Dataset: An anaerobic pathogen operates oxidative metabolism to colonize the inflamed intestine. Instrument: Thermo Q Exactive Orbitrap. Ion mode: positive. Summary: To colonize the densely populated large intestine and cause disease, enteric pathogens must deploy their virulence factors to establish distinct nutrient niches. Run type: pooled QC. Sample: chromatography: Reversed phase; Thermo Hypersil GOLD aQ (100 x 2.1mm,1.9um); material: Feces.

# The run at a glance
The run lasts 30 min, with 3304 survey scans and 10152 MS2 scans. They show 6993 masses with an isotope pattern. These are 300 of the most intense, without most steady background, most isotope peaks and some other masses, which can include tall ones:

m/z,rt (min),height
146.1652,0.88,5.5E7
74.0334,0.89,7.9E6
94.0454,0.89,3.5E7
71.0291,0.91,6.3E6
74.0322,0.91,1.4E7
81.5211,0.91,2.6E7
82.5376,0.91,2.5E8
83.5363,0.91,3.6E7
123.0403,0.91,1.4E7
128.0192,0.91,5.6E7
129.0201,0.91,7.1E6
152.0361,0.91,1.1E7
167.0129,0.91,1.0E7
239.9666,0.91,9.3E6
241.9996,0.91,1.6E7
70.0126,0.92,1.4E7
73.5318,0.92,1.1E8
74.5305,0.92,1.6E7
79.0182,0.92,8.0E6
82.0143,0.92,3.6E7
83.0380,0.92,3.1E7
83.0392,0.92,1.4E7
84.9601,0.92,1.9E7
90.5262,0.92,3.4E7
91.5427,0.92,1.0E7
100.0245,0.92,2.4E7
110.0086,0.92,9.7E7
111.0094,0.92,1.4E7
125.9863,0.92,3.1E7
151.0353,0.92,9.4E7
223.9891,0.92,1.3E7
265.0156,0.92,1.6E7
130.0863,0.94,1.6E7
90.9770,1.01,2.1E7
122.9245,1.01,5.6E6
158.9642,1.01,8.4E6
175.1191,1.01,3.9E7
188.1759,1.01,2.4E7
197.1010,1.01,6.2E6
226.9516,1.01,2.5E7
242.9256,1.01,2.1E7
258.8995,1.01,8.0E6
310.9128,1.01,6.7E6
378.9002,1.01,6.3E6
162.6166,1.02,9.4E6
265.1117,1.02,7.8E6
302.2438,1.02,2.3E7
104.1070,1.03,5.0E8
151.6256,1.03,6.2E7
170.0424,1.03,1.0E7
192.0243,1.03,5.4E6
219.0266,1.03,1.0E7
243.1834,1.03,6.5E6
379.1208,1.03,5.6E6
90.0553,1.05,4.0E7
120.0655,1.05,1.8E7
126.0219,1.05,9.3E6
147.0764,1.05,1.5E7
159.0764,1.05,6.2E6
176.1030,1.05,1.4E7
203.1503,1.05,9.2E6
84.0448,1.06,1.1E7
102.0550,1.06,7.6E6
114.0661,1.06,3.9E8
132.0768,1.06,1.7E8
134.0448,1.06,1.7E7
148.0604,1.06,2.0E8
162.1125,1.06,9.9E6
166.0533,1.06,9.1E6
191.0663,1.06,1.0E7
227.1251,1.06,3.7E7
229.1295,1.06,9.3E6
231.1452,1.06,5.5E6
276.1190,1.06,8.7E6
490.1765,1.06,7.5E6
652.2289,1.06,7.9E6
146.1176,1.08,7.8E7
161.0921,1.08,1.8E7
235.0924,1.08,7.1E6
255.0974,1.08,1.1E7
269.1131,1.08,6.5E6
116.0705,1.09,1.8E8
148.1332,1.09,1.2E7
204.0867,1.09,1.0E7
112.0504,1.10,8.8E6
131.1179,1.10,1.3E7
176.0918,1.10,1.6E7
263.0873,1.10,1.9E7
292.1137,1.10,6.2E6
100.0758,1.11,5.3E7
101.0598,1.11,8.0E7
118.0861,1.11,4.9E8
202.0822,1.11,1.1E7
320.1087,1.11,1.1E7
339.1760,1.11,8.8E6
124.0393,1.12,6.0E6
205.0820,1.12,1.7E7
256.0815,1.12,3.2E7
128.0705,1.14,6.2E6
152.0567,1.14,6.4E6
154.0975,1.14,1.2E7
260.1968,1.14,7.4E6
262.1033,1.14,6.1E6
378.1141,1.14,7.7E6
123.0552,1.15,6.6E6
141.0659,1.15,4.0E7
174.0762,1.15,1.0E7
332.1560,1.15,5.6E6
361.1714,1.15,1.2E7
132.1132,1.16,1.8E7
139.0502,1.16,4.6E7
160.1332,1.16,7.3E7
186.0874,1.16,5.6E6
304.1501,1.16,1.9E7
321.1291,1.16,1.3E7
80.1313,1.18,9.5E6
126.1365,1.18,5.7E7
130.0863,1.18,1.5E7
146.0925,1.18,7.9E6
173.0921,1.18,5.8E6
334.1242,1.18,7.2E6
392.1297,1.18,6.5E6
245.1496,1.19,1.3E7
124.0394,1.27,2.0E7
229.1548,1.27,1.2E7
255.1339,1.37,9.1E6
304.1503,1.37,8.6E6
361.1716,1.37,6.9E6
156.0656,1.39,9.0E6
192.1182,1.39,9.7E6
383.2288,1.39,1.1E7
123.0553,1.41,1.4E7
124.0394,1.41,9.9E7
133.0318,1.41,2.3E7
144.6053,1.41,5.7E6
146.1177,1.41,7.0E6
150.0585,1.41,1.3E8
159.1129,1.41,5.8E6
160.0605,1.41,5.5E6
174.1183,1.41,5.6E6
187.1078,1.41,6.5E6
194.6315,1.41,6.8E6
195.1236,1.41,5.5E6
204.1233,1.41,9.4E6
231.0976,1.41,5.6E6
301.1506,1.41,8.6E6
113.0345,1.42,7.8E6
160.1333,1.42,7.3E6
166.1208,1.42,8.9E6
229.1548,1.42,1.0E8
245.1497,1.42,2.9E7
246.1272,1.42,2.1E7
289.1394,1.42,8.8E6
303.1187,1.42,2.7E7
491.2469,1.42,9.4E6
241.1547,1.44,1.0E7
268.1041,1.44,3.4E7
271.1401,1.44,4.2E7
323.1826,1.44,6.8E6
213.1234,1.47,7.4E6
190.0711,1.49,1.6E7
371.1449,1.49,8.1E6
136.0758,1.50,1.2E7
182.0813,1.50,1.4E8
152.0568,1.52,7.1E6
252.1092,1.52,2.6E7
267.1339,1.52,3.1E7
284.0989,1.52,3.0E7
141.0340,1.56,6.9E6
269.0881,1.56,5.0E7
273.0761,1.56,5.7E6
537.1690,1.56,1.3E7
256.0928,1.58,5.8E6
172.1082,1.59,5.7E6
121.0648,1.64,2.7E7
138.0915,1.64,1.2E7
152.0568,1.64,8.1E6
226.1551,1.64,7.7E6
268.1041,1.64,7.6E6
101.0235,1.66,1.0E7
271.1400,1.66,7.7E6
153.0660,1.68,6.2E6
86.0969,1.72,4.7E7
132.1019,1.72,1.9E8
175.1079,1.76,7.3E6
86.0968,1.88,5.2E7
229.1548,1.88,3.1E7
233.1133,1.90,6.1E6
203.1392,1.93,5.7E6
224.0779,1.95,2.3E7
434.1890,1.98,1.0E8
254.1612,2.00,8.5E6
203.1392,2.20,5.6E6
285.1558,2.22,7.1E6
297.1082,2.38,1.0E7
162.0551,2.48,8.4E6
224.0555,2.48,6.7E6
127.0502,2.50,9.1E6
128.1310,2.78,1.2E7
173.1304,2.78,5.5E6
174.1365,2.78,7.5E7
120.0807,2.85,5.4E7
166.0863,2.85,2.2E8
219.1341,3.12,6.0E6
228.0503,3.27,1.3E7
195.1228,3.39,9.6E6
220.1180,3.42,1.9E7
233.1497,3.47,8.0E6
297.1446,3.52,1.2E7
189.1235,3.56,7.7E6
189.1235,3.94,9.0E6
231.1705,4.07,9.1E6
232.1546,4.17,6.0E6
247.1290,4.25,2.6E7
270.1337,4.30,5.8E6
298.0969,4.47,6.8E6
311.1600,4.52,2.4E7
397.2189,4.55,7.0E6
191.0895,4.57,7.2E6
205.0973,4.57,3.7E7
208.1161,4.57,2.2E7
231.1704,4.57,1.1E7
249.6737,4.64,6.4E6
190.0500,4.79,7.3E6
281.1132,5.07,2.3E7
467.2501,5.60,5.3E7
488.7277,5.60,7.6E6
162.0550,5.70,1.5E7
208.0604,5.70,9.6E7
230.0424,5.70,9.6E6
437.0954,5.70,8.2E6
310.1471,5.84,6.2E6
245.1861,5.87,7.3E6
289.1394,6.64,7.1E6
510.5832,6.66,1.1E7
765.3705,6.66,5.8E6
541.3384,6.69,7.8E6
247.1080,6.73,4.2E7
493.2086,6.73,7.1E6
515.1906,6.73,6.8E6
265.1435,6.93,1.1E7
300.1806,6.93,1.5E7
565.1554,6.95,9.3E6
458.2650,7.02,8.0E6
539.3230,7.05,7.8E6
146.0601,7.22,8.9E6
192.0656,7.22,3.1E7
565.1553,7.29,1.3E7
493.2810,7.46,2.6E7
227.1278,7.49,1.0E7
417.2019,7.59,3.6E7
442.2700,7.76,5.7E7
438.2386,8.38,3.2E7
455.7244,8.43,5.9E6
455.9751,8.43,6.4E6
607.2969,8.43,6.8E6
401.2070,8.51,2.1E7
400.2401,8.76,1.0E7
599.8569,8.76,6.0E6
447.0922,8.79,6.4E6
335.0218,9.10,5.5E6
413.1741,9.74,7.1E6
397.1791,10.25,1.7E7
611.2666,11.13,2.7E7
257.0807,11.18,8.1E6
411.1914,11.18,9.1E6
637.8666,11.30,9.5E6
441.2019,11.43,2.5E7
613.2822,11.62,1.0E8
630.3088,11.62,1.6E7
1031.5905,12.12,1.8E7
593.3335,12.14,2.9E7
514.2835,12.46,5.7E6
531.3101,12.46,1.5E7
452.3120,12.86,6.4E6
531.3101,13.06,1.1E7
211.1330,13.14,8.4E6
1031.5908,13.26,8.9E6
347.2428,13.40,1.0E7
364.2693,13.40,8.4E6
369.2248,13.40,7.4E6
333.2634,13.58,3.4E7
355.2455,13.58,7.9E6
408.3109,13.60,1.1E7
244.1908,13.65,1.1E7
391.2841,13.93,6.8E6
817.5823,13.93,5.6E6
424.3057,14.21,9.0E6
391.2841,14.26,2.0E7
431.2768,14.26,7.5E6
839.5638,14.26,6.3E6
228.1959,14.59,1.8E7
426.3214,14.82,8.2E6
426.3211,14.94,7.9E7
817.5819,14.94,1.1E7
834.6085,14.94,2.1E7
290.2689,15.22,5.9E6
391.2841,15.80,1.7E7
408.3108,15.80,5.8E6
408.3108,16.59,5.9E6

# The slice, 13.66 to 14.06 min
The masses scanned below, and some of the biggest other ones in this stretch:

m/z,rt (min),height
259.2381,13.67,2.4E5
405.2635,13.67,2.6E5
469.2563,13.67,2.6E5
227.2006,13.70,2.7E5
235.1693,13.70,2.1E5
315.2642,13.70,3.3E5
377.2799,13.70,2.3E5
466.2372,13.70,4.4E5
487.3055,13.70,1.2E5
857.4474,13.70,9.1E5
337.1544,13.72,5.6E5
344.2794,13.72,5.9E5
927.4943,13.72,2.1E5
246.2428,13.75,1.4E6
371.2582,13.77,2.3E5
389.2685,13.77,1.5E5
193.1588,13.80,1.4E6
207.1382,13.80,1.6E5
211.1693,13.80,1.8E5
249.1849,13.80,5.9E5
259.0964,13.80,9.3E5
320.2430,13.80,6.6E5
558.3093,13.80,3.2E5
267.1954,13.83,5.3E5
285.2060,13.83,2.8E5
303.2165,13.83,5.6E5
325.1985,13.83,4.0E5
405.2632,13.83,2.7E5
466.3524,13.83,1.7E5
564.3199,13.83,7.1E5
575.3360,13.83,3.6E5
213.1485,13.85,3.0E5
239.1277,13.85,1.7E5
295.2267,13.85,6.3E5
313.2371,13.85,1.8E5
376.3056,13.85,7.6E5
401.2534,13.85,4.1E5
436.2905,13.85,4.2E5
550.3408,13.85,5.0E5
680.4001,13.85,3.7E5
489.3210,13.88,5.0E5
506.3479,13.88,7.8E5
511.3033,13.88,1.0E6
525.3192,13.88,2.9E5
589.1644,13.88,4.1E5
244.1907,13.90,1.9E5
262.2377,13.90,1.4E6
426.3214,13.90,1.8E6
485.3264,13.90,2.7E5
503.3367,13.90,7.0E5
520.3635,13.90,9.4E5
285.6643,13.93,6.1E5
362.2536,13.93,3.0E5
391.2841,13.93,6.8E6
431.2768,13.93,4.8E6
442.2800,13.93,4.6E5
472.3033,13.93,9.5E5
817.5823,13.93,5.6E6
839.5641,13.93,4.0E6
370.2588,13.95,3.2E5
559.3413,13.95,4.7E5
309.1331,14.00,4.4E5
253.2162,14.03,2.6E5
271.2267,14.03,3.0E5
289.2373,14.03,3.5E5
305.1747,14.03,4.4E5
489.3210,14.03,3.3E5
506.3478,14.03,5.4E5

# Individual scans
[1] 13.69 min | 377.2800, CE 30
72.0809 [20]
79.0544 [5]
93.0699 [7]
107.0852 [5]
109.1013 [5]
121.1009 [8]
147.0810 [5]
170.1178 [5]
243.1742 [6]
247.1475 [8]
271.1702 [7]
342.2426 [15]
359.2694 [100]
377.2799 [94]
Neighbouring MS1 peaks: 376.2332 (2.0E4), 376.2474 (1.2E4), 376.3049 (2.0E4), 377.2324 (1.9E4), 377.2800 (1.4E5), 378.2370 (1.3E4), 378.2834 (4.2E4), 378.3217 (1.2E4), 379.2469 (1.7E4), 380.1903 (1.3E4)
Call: The ion is C22H37N2O3+.
Peak formulas, by exact mass:
- 72.0809: C4H10N+
- 79.0544: C6H7+
- 93.0699: C7H9+
- 107.0852: C8H11+
- 109.1013: C8H13+
- 121.1009: C9H13+
- 147.0810: C10H11O+
- 170.1178: C9H16NO2+
- 243.1742: C17H23O+
- 342.2426: C22H32NO2+ loss of H2O + NH3
- 359.2694: C22H35N2O2+ loss of H2O
- 377.2799: C22H37N2O3+ precursor

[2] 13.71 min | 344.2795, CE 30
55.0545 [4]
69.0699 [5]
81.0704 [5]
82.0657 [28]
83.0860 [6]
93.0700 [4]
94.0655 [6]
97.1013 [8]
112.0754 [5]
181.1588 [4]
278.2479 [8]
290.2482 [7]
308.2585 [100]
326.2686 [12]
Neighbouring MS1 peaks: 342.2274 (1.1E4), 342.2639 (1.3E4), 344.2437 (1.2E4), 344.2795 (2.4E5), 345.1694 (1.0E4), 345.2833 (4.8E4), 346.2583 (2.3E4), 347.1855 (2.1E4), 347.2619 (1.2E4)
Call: The ion is C19H38NO4+.
Peak formulas, by exact mass:
- 69.0699: C5H9+
- 81.0704: C6H9+
- 82.0657: C5H8N+
- 83.0860: C6H11+
- 94.0655: C6H8N+
- 97.1013: C7H13+
- 112.0754: C6H10NO+
- 181.1588: C12H21O+
- 278.2479: C18H32NO+
- 290.2482: C19H32NO+ loss of 3 H2O
- 308.2585: C19H34NO2+ loss of 2 H2O
- 326.2686: C19H36NO3+ loss of H2O

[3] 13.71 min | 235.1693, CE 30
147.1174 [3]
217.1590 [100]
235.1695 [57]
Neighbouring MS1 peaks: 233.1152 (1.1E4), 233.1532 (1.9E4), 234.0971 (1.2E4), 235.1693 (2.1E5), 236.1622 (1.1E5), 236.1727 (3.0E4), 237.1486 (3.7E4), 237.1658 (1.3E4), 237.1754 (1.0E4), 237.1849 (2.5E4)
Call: The ion is C15H23O2+.
Peak formulas, by exact mass:
- 217.1590: C15H21O+ loss of H2O
- 235.1695: C15H23O2+ precursor

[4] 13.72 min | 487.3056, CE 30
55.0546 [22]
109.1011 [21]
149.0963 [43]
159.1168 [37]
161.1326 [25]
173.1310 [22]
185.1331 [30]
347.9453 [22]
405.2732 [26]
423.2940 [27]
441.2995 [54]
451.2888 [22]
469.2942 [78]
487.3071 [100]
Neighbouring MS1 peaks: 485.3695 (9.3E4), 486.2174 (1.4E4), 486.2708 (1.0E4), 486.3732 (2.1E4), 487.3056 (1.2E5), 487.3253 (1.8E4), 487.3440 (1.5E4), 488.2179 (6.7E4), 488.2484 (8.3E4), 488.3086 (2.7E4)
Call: The ion is C29H43O6+.
Peak formulas, by exact mass:
- 55.0546: C4H7+
- 109.1011: C8H13+
- 149.0963: C10H13O+
- 159.1168: C12H15+
- 161.1326: C12H17+
- 185.1331: C14H17+
- 441.2995: C28H41O4+ loss of CH2O2
- 469.2942: C29H41O5+ loss of H2O
- 487.3071: C29H43O6+ precursor

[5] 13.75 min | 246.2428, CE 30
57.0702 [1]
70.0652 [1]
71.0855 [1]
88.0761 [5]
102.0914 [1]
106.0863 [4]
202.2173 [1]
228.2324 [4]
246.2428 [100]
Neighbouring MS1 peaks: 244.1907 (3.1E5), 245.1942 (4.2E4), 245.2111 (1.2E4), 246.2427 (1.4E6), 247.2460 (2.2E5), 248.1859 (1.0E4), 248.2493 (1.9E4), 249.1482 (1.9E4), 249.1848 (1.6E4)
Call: The ion is C14H32NO2+.
Peak formulas, by exact mass:
- 57.0702: C4H9+
- 71.0855: C5H11+
- 202.2173: C12H28NO+ loss of C2H4O
- 228.2324: C14H30NO+ loss of H2O
- 246.2428: C14H32NO2+ precursor

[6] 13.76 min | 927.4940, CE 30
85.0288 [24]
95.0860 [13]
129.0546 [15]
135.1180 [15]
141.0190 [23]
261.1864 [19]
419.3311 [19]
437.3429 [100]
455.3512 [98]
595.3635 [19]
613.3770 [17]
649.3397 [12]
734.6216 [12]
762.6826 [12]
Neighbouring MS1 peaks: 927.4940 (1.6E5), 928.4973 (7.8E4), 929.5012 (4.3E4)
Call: C47H75O18+; most likely C47H74O18 as [M+H]+. No structure assigned.
Peak formulas, by exact mass:
- 85.0288: C4H5O2+
- 95.0860: C7H11+
- 129.0546: C6H9O3+
- 141.0190: C6H5O4+
- 419.3311: C30H43O+
- 437.3429: C30H45O2+
- 455.3512: C30H47O3+
- 595.3635: C36H51O7+

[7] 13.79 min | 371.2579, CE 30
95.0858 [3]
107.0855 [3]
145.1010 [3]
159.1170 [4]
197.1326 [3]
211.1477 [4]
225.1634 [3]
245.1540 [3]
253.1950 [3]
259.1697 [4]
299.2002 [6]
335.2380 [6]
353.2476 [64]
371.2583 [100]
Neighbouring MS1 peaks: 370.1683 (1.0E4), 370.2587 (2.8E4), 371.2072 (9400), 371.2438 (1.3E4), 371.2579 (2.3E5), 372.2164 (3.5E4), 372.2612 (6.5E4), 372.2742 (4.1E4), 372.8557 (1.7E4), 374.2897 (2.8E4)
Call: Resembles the [M+H-2H2O]+ spectrum of Cygnocholic acid (CC(CCC(=O)O)C1CC(O)C2C3C(O)CC4CC(O)CCC4(C)C3CCC12C, m/z 373.2737); the precursor differs by -H2. 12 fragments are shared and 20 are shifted. That gives C24H35O3+. The scaffold is a hypothesis.
Peak formulas, by exact mass:
- 95.0858: C7H11+
- 107.0855: C8H11+
- 145.1010: C11H13+
- 159.1170: C12H15+
- 197.1326: C15H17+
- 211.1477: C16H19+
- 225.1634: C17H21+
- 245.1540: C16H21O2+
- 253.1950: C19H25+
- 259.1697: C17H23O2+
- 299.2002: C20H27O2+ loss of C4H8O
- 335.2380: C24H31O+ loss of 2 H2O
- 353.2476: C24H33O2+ loss of H2O
- 371.2583: C24H35O3+ precursor

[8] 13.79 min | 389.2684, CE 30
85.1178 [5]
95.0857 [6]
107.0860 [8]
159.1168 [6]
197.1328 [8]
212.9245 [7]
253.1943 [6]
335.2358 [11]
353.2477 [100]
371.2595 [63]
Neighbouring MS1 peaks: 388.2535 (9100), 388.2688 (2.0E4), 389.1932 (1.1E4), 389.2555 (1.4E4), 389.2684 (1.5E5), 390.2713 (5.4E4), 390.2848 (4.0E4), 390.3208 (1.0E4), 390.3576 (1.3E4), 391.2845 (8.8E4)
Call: The ion is C24H37O4+.
Peak formulas, by exact mass:
- 95.0857: C7H11+
- 107.0860: C8H11+
- 159.1168: C12H15+
- 197.1328: C15H17+
- 353.2477: C24H33O2+ loss of 2 H2O
- 371.2595: C24H35O3+ loss of H2O

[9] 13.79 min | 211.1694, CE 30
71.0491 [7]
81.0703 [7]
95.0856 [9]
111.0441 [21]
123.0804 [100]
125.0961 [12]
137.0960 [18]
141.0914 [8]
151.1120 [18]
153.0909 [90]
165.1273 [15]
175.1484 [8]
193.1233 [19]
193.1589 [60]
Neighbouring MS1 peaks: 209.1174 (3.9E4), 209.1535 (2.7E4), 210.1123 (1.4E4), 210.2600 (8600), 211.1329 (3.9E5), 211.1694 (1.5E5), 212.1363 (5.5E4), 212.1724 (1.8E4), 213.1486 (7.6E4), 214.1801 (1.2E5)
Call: The ion is C13H23O2+.
Peak formulas, by exact mass:
- 71.0491: C4H7O+
- 81.0703: C6H9+
- 95.0856: C7H11+
- 111.0441: C6H7O2+
- 123.0804: C8H11O+ loss of C5H12O
- 125.0961: C8H13O+ loss of C5H10O
- 137.0960: C9H13O+ loss of C4H10O
- 141.0914: C8H13O2+ loss of C5H10
- 151.1120: C10H15O+ loss of C3H8O
- 153.0909: C9H13O2+ loss of C4H10
- 165.1273: C11H17O+ loss of C2H6O
- 175.1484: C13H19+ loss of 2 H2O
- 193.1589: C13H21O+ loss of H2O

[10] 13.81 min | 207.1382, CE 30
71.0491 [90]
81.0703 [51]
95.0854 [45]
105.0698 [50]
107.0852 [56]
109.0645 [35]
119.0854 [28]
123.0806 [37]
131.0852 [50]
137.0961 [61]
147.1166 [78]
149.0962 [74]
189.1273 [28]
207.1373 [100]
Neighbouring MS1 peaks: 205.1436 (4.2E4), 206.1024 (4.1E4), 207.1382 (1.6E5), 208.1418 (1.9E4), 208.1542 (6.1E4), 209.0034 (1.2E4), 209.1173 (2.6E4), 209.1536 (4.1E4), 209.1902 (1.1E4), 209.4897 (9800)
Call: The ion is C13H19O2+. Class: Prenol lipids.
Peak formulas, by exact mass:
- 71.0491: C4H7O+
- 81.0703: C6H9+
- 95.0854: C7H11+
- 105.0698: C8H9+
- 107.0852: C8H11+
- 109.0645: C7H9O+ loss of C6H10O
- 119.0854: C9H11+ loss of C4H8O2
- 123.0806: C8H11O+ loss of C5H8O
- 131.0852: C10H11+ loss of C3H8O2
- 137.0961: C9H13O+ loss of C4H6O
- 147.1166: C11H15+ loss of C2H4O2
- 149.0962: C10H13O+ loss of C3H6O
- 189.1273: C13H17O+ loss of H2O
- 207.1373: C13H19O2+ precursor

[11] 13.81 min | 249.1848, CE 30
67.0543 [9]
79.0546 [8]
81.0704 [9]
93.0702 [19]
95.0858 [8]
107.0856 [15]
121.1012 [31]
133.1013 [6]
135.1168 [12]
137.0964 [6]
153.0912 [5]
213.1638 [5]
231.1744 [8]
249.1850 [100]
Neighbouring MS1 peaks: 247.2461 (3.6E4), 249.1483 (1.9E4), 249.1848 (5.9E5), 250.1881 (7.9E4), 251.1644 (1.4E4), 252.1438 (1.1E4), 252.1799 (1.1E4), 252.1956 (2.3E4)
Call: The ion is C16H25O2+.
Peak formulas, by exact mass:
- 67.0543: C5H7+
- 79.0546: C6H7+
- 81.0704: C6H9+
- 93.0702: C7H9+
- 95.0858: C7H11+
- 107.0856: C8H11+
- 121.1012: C9H13+
- 133.1013: C10H13+
- 135.1168: C10H15+
- 137.0964: C9H13O+
- 153.0912: C9H13O2+ loss of C7H12
- 213.1638: C16H21+ loss of 2 H2O
- 231.1744: C16H23O+ loss of H2O
- 249.1850: C16H25O2+ precursor

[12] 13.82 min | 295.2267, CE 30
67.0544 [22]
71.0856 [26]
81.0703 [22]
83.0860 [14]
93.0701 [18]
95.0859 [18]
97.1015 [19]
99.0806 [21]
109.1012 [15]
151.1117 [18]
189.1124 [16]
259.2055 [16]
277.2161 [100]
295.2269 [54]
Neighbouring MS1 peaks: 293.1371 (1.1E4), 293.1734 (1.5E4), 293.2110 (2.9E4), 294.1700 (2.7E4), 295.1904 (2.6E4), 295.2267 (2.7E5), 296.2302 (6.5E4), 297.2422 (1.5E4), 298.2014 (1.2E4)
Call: The ion is C18H31O3+.
Peak formulas, by exact mass:
- 67.0544: C5H7+
- 71.0856: C5H11+
- 81.0703: C6H9+
- 83.0860: C6H11+
- 93.0701: C7H9+
- 95.0859: C7H11+
- 97.1015: C7H13+
- 99.0806: C6H11O+
- 109.1012: C8H13+
- 151.1117: C10H15O+
- 259.2055: C18H27O+ loss of 2 H2O
- 277.2161: C18H29O2+ loss of H2O
- 295.2269: C18H31O3+ precursor

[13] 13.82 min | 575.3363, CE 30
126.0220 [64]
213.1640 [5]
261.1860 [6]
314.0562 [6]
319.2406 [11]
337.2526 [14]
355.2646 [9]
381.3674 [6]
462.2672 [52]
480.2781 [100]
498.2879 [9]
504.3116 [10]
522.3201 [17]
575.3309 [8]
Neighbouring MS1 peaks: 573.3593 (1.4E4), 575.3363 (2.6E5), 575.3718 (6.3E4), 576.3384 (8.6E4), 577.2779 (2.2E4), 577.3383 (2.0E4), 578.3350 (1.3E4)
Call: C28H51N2O8S+; most likely C28H47NO8S as [M+NH4]+. No structure assigned.
Peak formulas, by exact mass:
- 126.0220: C2H8NO3S+
- 213.1640: C16H21+
- 261.1860: C17H25O2+
- 319.2406: C16H35N2O2S+
- 337.2526: C16H37N2O3S+
- 462.2672: C26H40NO4S+
- 480.2781: C26H42NO5S+
- 498.2879: C26H44NO6S+ loss of C2H7NO2
- 575.3309: C28H51N2O8S+ precursor

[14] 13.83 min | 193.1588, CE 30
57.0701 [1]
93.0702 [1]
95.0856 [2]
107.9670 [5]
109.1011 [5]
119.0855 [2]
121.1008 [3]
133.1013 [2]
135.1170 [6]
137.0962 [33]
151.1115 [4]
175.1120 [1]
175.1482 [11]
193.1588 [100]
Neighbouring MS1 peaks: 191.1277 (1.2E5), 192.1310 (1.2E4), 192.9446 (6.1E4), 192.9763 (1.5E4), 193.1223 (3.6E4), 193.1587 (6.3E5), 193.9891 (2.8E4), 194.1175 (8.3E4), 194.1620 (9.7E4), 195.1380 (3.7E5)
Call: Level 3: related to the [M+H]+ ion of Cashmeran, CC1C(C)(C)C2=C(C(=O)CCC2)C1(C)C, with -CH2 (-14.0157 Da). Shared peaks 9, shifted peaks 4. Ion C13H21O+, neutral C13H20O. Suggests one CH2 fewer (demethylated form or lower homolog). The scaffold is a hypothesis.
Peak formulas, by exact mass:
- 93.0702: C7H9+
- 95.0856: C7H11+ loss of C6H10O
- 109.1011: C8H13+ loss of C5H8O
- 119.0855: C9H11+ loss of C4H10O
- 121.1008: C9H13+ loss of C4H8O
- 133.1013: C10H13+ loss of C3H8O
- 135.1170: C10H15+ loss of C3H6O
- 137.0962: C9H13O+ loss of C4H8
- 151.1115: C10H15O+ loss of C3H6
- 175.1482: C13H19+ loss of H2O
- 193.1588: C13H21O+ precursor

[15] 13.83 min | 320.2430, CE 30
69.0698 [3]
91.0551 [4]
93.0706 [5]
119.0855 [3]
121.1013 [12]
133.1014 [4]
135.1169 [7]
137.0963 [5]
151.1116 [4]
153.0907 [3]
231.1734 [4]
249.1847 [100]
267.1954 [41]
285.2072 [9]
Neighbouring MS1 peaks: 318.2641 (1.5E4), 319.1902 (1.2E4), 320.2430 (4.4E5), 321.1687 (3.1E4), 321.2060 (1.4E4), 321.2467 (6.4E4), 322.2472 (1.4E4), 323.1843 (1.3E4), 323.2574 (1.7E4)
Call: C16H34NO5+; most likely C16H30O5 as [M+NH4]+. No structure assigned.
Peak formulas, by exact mass:
- 93.0706: C7H9+
- 121.1013: C9H13+
- 135.1169: C10H15+
- 137.0963: C9H13O+
- 151.1116: C10H15O+
- 249.1847: C16H25O2+
- 267.1954: C16H27O3+ loss of 2 H2O + NH3
- 285.2072: C16H29O4+ loss of H2O + NH3

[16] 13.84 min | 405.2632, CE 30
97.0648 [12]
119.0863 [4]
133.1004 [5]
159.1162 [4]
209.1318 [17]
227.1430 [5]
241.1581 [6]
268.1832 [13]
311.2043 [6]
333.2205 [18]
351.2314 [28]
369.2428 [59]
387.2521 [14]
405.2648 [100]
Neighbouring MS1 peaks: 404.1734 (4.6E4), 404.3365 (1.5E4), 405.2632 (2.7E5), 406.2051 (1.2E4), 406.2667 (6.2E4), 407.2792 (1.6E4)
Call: The ion is C24H37O5+.
Peak formulas, by exact mass:
- 97.0648: C6H9O+
- 119.0863: C9H11+
- 133.1004: C10H13+
- 159.1162: C12H15+
- 209.1318: C16H17+
- 227.1430: C16H19O+
- 241.1581: C17H21O+
- 268.1832: C19H24O+•
- 333.2205: C24H29O+
- 351.2314: C24H31O2+ loss of 3 H2O
- 369.2428: C24H33O3+ loss of 2 H2O
- 387.2521: C24H35O4+ loss of H2O
- 405.2648: C24H37O5+ precursor

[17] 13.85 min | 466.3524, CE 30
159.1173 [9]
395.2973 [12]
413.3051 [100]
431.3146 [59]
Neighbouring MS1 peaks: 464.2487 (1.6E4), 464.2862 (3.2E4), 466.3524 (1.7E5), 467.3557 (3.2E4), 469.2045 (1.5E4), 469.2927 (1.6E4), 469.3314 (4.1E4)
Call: C27H48NO5+; most likely C27H44O5 as [M+NH4]+. No structure assigned.
Peak formulas, by exact mass:
- 159.1173: C12H15+
- 413.3051: C27H41O3+ loss of 2 H2O + NH3
- 431.3146: C27H43O4+ loss of H2O + NH3

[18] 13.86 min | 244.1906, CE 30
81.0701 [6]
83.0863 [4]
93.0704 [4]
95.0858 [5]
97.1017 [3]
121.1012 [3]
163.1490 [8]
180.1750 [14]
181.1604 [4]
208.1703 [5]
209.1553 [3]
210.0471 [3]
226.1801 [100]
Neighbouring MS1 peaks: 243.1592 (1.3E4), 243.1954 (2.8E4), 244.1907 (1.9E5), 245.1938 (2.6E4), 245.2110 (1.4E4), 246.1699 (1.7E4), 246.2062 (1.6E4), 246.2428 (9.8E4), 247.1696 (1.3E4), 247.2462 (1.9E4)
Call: C13H26NO3+; most likely C13H25NO3 as [M+H]+. No structure assigned.
Peak formulas, by exact mass:
- 81.0701: C6H9+
- 83.0863: C6H11+
- 95.0858: C7H11+
- 163.1490: C12H19+
- 180.1750: C12H22N+ loss of CH2O2 + H2O
- 208.1703: C13H22NO+ loss of 2 H2O
- 226.1801: C13H24NO2+ loss of H2O
Ranked candidates for C13H25NO3 [M+H]+:
- 13-amino-13-oxotridecanoic acid, NC(=O)CCCCCCCCCCCC(=O)O (in silico): 21%
- something else: 79%

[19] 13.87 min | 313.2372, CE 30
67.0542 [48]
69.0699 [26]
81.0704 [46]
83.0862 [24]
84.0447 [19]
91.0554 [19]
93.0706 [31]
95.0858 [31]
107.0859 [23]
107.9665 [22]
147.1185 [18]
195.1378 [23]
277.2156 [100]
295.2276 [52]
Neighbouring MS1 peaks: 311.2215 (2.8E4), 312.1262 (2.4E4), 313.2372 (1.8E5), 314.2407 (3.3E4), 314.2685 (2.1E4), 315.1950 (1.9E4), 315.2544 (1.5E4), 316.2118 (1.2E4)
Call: The ion is C18H33O4+.
Peak formulas, by exact mass:
- 67.0542: C5H7+
- 69.0699: C5H9+
- 81.0704: C6H9+
- 83.0862: C6H11+
- 93.0706: C7H9+
- 95.0858: C7H11+
- 107.0859: C8H11+
- 195.1378: C12H19O2+
- 277.2156: C18H29O2+ loss of 2 H2O
- 295.2276: C18H31O3+ loss of H2O

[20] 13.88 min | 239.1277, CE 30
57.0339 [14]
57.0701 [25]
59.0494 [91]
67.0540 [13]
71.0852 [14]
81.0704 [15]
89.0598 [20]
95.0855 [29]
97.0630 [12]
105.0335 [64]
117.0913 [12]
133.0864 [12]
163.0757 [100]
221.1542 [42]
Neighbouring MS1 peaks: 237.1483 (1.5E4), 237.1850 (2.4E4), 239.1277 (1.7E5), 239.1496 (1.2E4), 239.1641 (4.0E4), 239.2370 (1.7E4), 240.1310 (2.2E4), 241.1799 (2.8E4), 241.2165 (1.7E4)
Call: C13H19O4+; most likely C13H18O4 as [M+H]+. No structure assigned.
Peak formulas, by exact mass:
- 57.0339: C3H5O+
- 57.0701: C4H9+
- 59.0494: C3H7O+
- 67.0540: C5H7+
- 71.0852: C5H11+
- 81.0704: C6H9+
- 89.0598: C4H9O2+
- 95.0855: C7H11+
- 105.0335: C7H5O+
- 117.0913: C6H13O2+
- 133.0864: C6H13O3+
- 163.0757: C10H11O2+ loss of C3H8O2

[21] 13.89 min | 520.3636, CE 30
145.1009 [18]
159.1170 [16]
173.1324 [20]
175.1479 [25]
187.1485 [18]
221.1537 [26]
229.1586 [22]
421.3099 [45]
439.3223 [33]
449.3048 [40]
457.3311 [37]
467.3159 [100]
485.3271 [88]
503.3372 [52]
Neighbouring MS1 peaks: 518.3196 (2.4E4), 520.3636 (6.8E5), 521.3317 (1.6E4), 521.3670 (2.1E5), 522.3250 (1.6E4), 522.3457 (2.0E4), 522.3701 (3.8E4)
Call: C30H50NO6+; most likely C30H46O6 as [M+NH4]+. No structure assigned.
Peak formulas, by exact mass:
- 145.1009: C11H13+
- 159.1170: C12H15+
- 173.1324: C13H17+
- 175.1479: C13H19+
- 187.1485: C14H19+
- 221.1537: C14H21O2+
- 229.1586: C16H21O+
- 421.3099: C29H41O2+
- 439.3223: C29H43O3+
- 449.3048: C30H41O3+
- 457.3311: C29H45O4+ loss of CH5NO2
- 467.3159: C30H43O4+ loss of 2 H2O + NH3
- 485.3271: C30H45O5+ loss of H2O + NH3
- 503.3372: C30H47O6+ loss of NH3

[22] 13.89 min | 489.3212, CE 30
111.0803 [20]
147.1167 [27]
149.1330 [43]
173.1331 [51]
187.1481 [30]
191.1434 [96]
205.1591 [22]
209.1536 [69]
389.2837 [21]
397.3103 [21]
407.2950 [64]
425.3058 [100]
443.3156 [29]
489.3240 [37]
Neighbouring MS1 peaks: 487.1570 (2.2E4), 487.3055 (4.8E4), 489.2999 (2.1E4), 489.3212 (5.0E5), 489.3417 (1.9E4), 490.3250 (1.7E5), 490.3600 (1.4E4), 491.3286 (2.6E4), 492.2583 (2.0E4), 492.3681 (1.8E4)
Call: The ion is C29H45O6+.
Peak formulas, by exact mass:
- 111.0803: C7H11O+
- 147.1167: C11H15+
- 149.1330: C11H17+
- 173.1331: C13H17+
- 187.1481: C14H19+
- 191.1434: C13H19O+
- 205.1591: C14H21O+
- 209.1536: C13H21O2+
- 389.2837: C28H37O+
- 397.3103: C27H41O2+ loss of C2H4O4
- 407.2950: C28H39O2+
- 425.3058: C28H41O3+ loss of CH2O2 + H2O
- 443.3156: C28H43O4+ loss of CH2O2
- 489.3240: C29H45O6+ precursor

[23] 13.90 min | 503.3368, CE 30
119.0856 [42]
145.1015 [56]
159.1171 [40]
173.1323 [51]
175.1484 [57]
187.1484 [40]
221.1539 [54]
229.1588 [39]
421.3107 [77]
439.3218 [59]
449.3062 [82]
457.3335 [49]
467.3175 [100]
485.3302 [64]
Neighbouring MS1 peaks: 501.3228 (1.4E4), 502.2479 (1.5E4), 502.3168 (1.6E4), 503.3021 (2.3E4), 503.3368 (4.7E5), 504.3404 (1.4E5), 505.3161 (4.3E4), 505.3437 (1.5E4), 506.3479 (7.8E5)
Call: Comes out with scan 21, and the two masses fit one molecule, C30H46O6, as [M+NH4]+ there and [M+H]+ here. The ion is then C30H47O6+.
Peak formulas, by exact mass:
- 119.0856: C9H11+
- 145.1015: C11H13+
- 159.1171: C12H15+
- 173.1323: C13H17+
- 175.1484: C13H19+
- 187.1484: C14H19+
- 221.1539: C14H21O2+
- 229.1588: C16H21O+
- 421.3107: C29H41O2+
- 439.3218: C29H43O3+ loss of CH2O2 + H2O
- 449.3062: C30H41O3+ loss of 3 H2O
- 467.3175: C30H43O4+ loss of 2 H2O

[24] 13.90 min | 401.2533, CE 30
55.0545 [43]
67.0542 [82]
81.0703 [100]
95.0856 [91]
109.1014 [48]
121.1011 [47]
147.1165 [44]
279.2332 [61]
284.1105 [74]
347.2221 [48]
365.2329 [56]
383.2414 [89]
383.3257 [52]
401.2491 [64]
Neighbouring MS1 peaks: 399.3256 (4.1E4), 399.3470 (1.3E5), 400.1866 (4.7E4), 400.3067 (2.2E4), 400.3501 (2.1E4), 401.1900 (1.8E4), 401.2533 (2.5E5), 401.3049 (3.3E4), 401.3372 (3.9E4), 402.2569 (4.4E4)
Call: The ion is C21H37O7+.
Peak formulas, by exact mass:
- 55.0545: C4H7+
- 67.0542: C5H7+
- 81.0703: C6H9+
- 95.0856: C7H11+
- 109.1014: C8H13+
- 121.1011: C9H13+
- 147.1165: C11H15+
- 347.2221: C21H31O4+ loss of 3 H2O
- 365.2329: C21H33O5+ loss of 2 H2O
- 401.2491: C21H37O7+ precursor

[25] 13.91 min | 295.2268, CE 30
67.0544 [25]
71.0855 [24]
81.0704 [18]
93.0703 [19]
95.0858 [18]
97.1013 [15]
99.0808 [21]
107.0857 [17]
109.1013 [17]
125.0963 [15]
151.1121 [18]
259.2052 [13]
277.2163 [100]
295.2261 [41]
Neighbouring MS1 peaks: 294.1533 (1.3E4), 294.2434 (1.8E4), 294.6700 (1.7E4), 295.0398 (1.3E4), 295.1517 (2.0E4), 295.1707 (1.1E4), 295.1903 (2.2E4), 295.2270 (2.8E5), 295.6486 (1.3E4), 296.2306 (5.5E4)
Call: The ion is C18H31O3+.
Peak formulas, by exact mass:
- 67.0544: C5H7+
- 71.0855: C5H11+
- 81.0704: C6H9+
- 93.0703: C7H9+
- 95.0858: C7H11+
- 97.1013: C7H13+
- 99.0808: C6H11O+
- 107.0857: C8H11+
- 109.1013: C8H13+
- 125.0963: C8H13O+
- 151.1121: C10H15O+
- 259.2052: C18H27O+ loss of 2 H2O
- 277.2163: C18H29O2+ loss of H2O
- 295.2261: C18H31O3+ precursor

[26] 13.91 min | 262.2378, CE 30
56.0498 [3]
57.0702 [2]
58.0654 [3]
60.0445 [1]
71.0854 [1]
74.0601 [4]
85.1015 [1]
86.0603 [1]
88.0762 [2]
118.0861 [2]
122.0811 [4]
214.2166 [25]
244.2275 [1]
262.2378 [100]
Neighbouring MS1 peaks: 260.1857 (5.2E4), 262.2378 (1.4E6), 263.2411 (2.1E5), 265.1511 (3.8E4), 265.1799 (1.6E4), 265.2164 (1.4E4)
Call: The ion is C14H32NO3+.
Peak formulas, by exact mass:
- 56.0498: C3H6N+
- 57.0702: C4H9+
- 58.0654: C3H8N+
- 74.0601: C3H8NO+
- 88.0762: C4H10NO+
- 118.0861: C5H12NO2+
- 122.0811: C4H12NO3+
- 214.2166: C13H28NO+ loss of CH4O2
- 244.2275: C14H30NO2+ loss of H2O
- 262.2378: C14H32NO3+ precursor

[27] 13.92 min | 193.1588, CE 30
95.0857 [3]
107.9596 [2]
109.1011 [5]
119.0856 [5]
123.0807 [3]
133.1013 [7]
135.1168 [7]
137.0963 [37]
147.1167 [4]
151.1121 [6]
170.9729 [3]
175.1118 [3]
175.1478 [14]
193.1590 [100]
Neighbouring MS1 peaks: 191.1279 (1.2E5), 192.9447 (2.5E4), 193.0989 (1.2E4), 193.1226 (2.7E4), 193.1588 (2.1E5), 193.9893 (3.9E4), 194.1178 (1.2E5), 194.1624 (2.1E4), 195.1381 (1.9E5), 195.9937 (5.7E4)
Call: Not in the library, but it fragments like Cashmeran (CC1C(C)(C)C2=C(C(=O)CCC2)C1(C)C) offset by -14.0157 = -CH2. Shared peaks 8, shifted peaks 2. Likely C13H20O, observed as [M+H]+. Probably one CH2 fewer (demethylated form or lower homolog); the site is not known. The scaffold is a hypothesis.
Peak formulas, by exact mass:
- 95.0857: C7H11+ loss of C6H10O
- 109.1011: C8H13+ loss of C5H8O
- 119.0856: C9H11+ loss of C4H10O
- 123.0807: C8H11O+ loss of C5H10
- 133.1013: C10H13+ loss of C3H8O
- 135.1168: C10H15+ loss of C3H6O
- 137.0963: C9H13O+ loss of C4H8
- 147.1167: C11H15+ loss of C2H6O
- 151.1121: C10H15O+ loss of C3H6
- 175.1478: C13H19+ loss of H2O
- 193.1590: C13H21O+ precursor

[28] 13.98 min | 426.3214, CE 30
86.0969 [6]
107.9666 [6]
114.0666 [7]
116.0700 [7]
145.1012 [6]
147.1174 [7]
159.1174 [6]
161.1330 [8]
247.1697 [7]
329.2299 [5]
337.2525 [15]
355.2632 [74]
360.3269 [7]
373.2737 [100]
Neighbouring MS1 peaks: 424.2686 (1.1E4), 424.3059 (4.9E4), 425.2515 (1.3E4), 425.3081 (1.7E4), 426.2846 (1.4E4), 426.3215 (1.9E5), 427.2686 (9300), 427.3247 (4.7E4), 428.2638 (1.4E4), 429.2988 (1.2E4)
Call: The ion is C24H44NO5+.
Peak formulas, by exact mass:
- 145.1012: C11H13+
- 147.1174: C11H15+
- 159.1174: C12H15+
- 161.1330: C12H17+
- 337.2525: C24H33O+
- 355.2632: C24H35O2+
- 373.2737: C24H37O3+ loss of 2 H2O + NH3

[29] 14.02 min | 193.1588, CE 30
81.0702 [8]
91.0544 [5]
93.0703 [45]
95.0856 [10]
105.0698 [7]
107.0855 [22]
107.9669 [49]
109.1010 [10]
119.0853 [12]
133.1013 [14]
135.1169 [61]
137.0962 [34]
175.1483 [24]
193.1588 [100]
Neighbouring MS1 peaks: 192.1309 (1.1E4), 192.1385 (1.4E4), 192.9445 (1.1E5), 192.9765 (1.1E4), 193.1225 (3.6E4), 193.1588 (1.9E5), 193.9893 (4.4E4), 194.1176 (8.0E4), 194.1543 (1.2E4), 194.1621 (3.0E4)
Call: The ion is C13H21O+.
Peak formulas, by exact mass:
- 81.0702: C6H9+
- 91.0544: C7H7+
- 93.0703: C7H9+
- 95.0856: C7H11+ loss of C6H10O
- 105.0698: C8H9+ loss of C5H12O
- 107.0855: C8H11+ loss of C5H10O
- 109.1010: C8H13+ loss of C5H8O
- 119.0853: C9H11+ loss of C4H10O
- 133.1013: C10H13+ loss of C3H8O
- 135.1169: C10H15+ loss of C3H6O
- 137.0962: C9H13O+ loss of C4H8
- 175.1483: C13H19+ loss of H2O
- 193.1588: C13H21O+ precursor

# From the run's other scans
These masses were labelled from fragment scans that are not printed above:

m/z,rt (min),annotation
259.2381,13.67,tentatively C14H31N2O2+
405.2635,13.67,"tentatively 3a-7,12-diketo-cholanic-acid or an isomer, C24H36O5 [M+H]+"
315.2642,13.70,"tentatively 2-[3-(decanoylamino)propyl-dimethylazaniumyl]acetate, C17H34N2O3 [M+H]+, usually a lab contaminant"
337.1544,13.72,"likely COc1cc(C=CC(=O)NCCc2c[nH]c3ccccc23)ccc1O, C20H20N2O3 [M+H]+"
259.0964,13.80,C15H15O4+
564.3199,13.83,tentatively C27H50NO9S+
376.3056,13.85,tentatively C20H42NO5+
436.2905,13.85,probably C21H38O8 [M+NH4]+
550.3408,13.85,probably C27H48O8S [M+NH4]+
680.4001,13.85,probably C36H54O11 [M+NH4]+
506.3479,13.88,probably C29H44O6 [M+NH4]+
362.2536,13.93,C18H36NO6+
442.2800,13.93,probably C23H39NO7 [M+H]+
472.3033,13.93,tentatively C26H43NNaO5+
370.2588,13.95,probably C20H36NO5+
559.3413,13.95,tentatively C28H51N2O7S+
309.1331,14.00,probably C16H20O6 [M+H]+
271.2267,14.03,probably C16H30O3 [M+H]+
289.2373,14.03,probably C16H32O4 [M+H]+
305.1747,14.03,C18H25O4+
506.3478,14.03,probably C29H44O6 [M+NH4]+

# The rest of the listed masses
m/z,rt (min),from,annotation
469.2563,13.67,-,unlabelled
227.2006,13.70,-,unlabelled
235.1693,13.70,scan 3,C15H23O2+
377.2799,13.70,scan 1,C22H37N2O3+
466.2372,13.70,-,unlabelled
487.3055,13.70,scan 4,C29H43O6+
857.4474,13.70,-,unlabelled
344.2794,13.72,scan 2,C19H38NO4+
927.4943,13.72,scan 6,probably C47H74O18 [M+H]+
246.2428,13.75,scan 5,C14H32NO2+
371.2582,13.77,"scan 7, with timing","C24H35O3+, probably an in-source fragment of the molecule that gives 389.2685 (C24H37O4+)"
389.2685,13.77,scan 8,C24H37O4+
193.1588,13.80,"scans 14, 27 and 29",probably C13H20O [M+H]+
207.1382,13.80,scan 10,C13H19O2+
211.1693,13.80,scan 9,C13H23O2+
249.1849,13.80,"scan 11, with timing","C16H25O2+, probably an in-source fragment of the molecule that gives 320.2430 (C16H30O5)"
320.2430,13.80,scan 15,probably C16H30O5 [M+NH4]+
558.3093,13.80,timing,probably [M+H]+ of the molecule that gives 575.3360 (C28H47NO8S)
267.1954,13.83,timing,probably [M+H-2H2O]+ of the molecule that gives 320.2430 (C16H30O5)
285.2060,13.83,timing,probably [M+H-H2O]+ of the molecule that gives 320.2430 (C16H30O5)
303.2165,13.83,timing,probably [M+H]+ of the molecule that gives 320.2430 (C16H30O5)
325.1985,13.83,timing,probably [M+Na]+ of the molecule that gives 320.2430 (C16H30O5)
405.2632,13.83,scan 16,C24H37O5+
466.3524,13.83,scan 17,probably C27H44O5 [M+NH4]+
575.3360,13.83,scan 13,probably C28H47NO8S [M+NH4]+
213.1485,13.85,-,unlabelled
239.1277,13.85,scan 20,probably C13H18O4 [M+H]+
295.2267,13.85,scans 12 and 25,C18H31O3+
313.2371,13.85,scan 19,C18H33O4+
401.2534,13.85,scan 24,C21H37O7+
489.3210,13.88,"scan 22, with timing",probably [M+H]+ of the molecule that gives 506.3479 (C29H44O6)
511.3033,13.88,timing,probably [M+Na]+ of the molecule that gives 506.3479 (C29H44O6)
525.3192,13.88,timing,probably [M+Na]+ of the molecule that gives 520.3635 (C30H46O6)
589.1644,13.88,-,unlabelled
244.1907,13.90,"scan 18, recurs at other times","probably C13H25NO3 [M+H]+ (perhaps background, or a peak's tail)"
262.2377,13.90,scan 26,C14H32NO3+
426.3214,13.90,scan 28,"C24H44NO5+, which with 431.2768, 817.5823 and 839.5641 fits [M+NH4]+ of C24H40O5"
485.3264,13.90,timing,probably [M+H-H2O]+ of the molecule that gives 520.3635 (C30H46O6)
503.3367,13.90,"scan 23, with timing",probably [M+H]+ of the molecule that gives 520.3635 (C30H46O6)
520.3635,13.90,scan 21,probably C30H46O6 [M+NH4]+
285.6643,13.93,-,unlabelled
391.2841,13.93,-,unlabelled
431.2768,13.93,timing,probably [M+Na]+ of the molecule that gives 426.3214 (C24H40O5)
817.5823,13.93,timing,probably [2M+H]+ of the molecule that gives 426.3214 (C24H40O5)
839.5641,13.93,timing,probably [2M+Na]+ of the molecule that gives 426.3214 (C24H40O5)
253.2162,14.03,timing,probably [M+H-2H2O]+ of the molecule that gives 289.2373 (C16H32O4)
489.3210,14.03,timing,probably [M+H]+ of the molecule that gives 506.3478 (C29H44O6)

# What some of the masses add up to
- At 13.80 min, 6 masses probably come from one molecule, C16H30O5: 320.2430 [M+NH4]+, 303.2165 [M+H]+, 325.1985 [M+Na]+, 285.2060 [M+H-H2O]+, 267.1954 [M+H-2H2O]+ and 249.1849 fragment.
- At 13.83 min, 2 masses probably come from one molecule, C28H47NO8S: 575.3360 [M+NH4]+ and 558.3093 [M+H]+.
- At 13.88 min, 3 masses probably come from one molecule, C29H44O6: 506.3479 [M+NH4]+, 489.3210 [M+H]+ and 511.3033 [M+Na]+.
- At 13.90 min, 4 masses probably come from one molecule, C30H46O6: 520.3635 [M+NH4]+, 503.3367 [M+H]+, 525.3192 [M+Na]+ and 485.3264 [M+H-H2O]+.
- At 13.90 min, 4 masses probably come from one molecule, C24H40O5: 426.3214 [M+NH4]+, 431.2768 [M+Na]+, 817.5823 [2M+H]+ and 839.5641 [2M+Na]+.
- At 14.03 min, 2 masses probably come from one molecule, C29H44O6: 506.3478 [M+NH4]+ and 489.3210 [M+H]+.
- At 14.03 min, 2 masses probably come from one molecule, C16H32O4: 289.2373 [M+H]+ and 253.2162 [M+H-2H2O]+.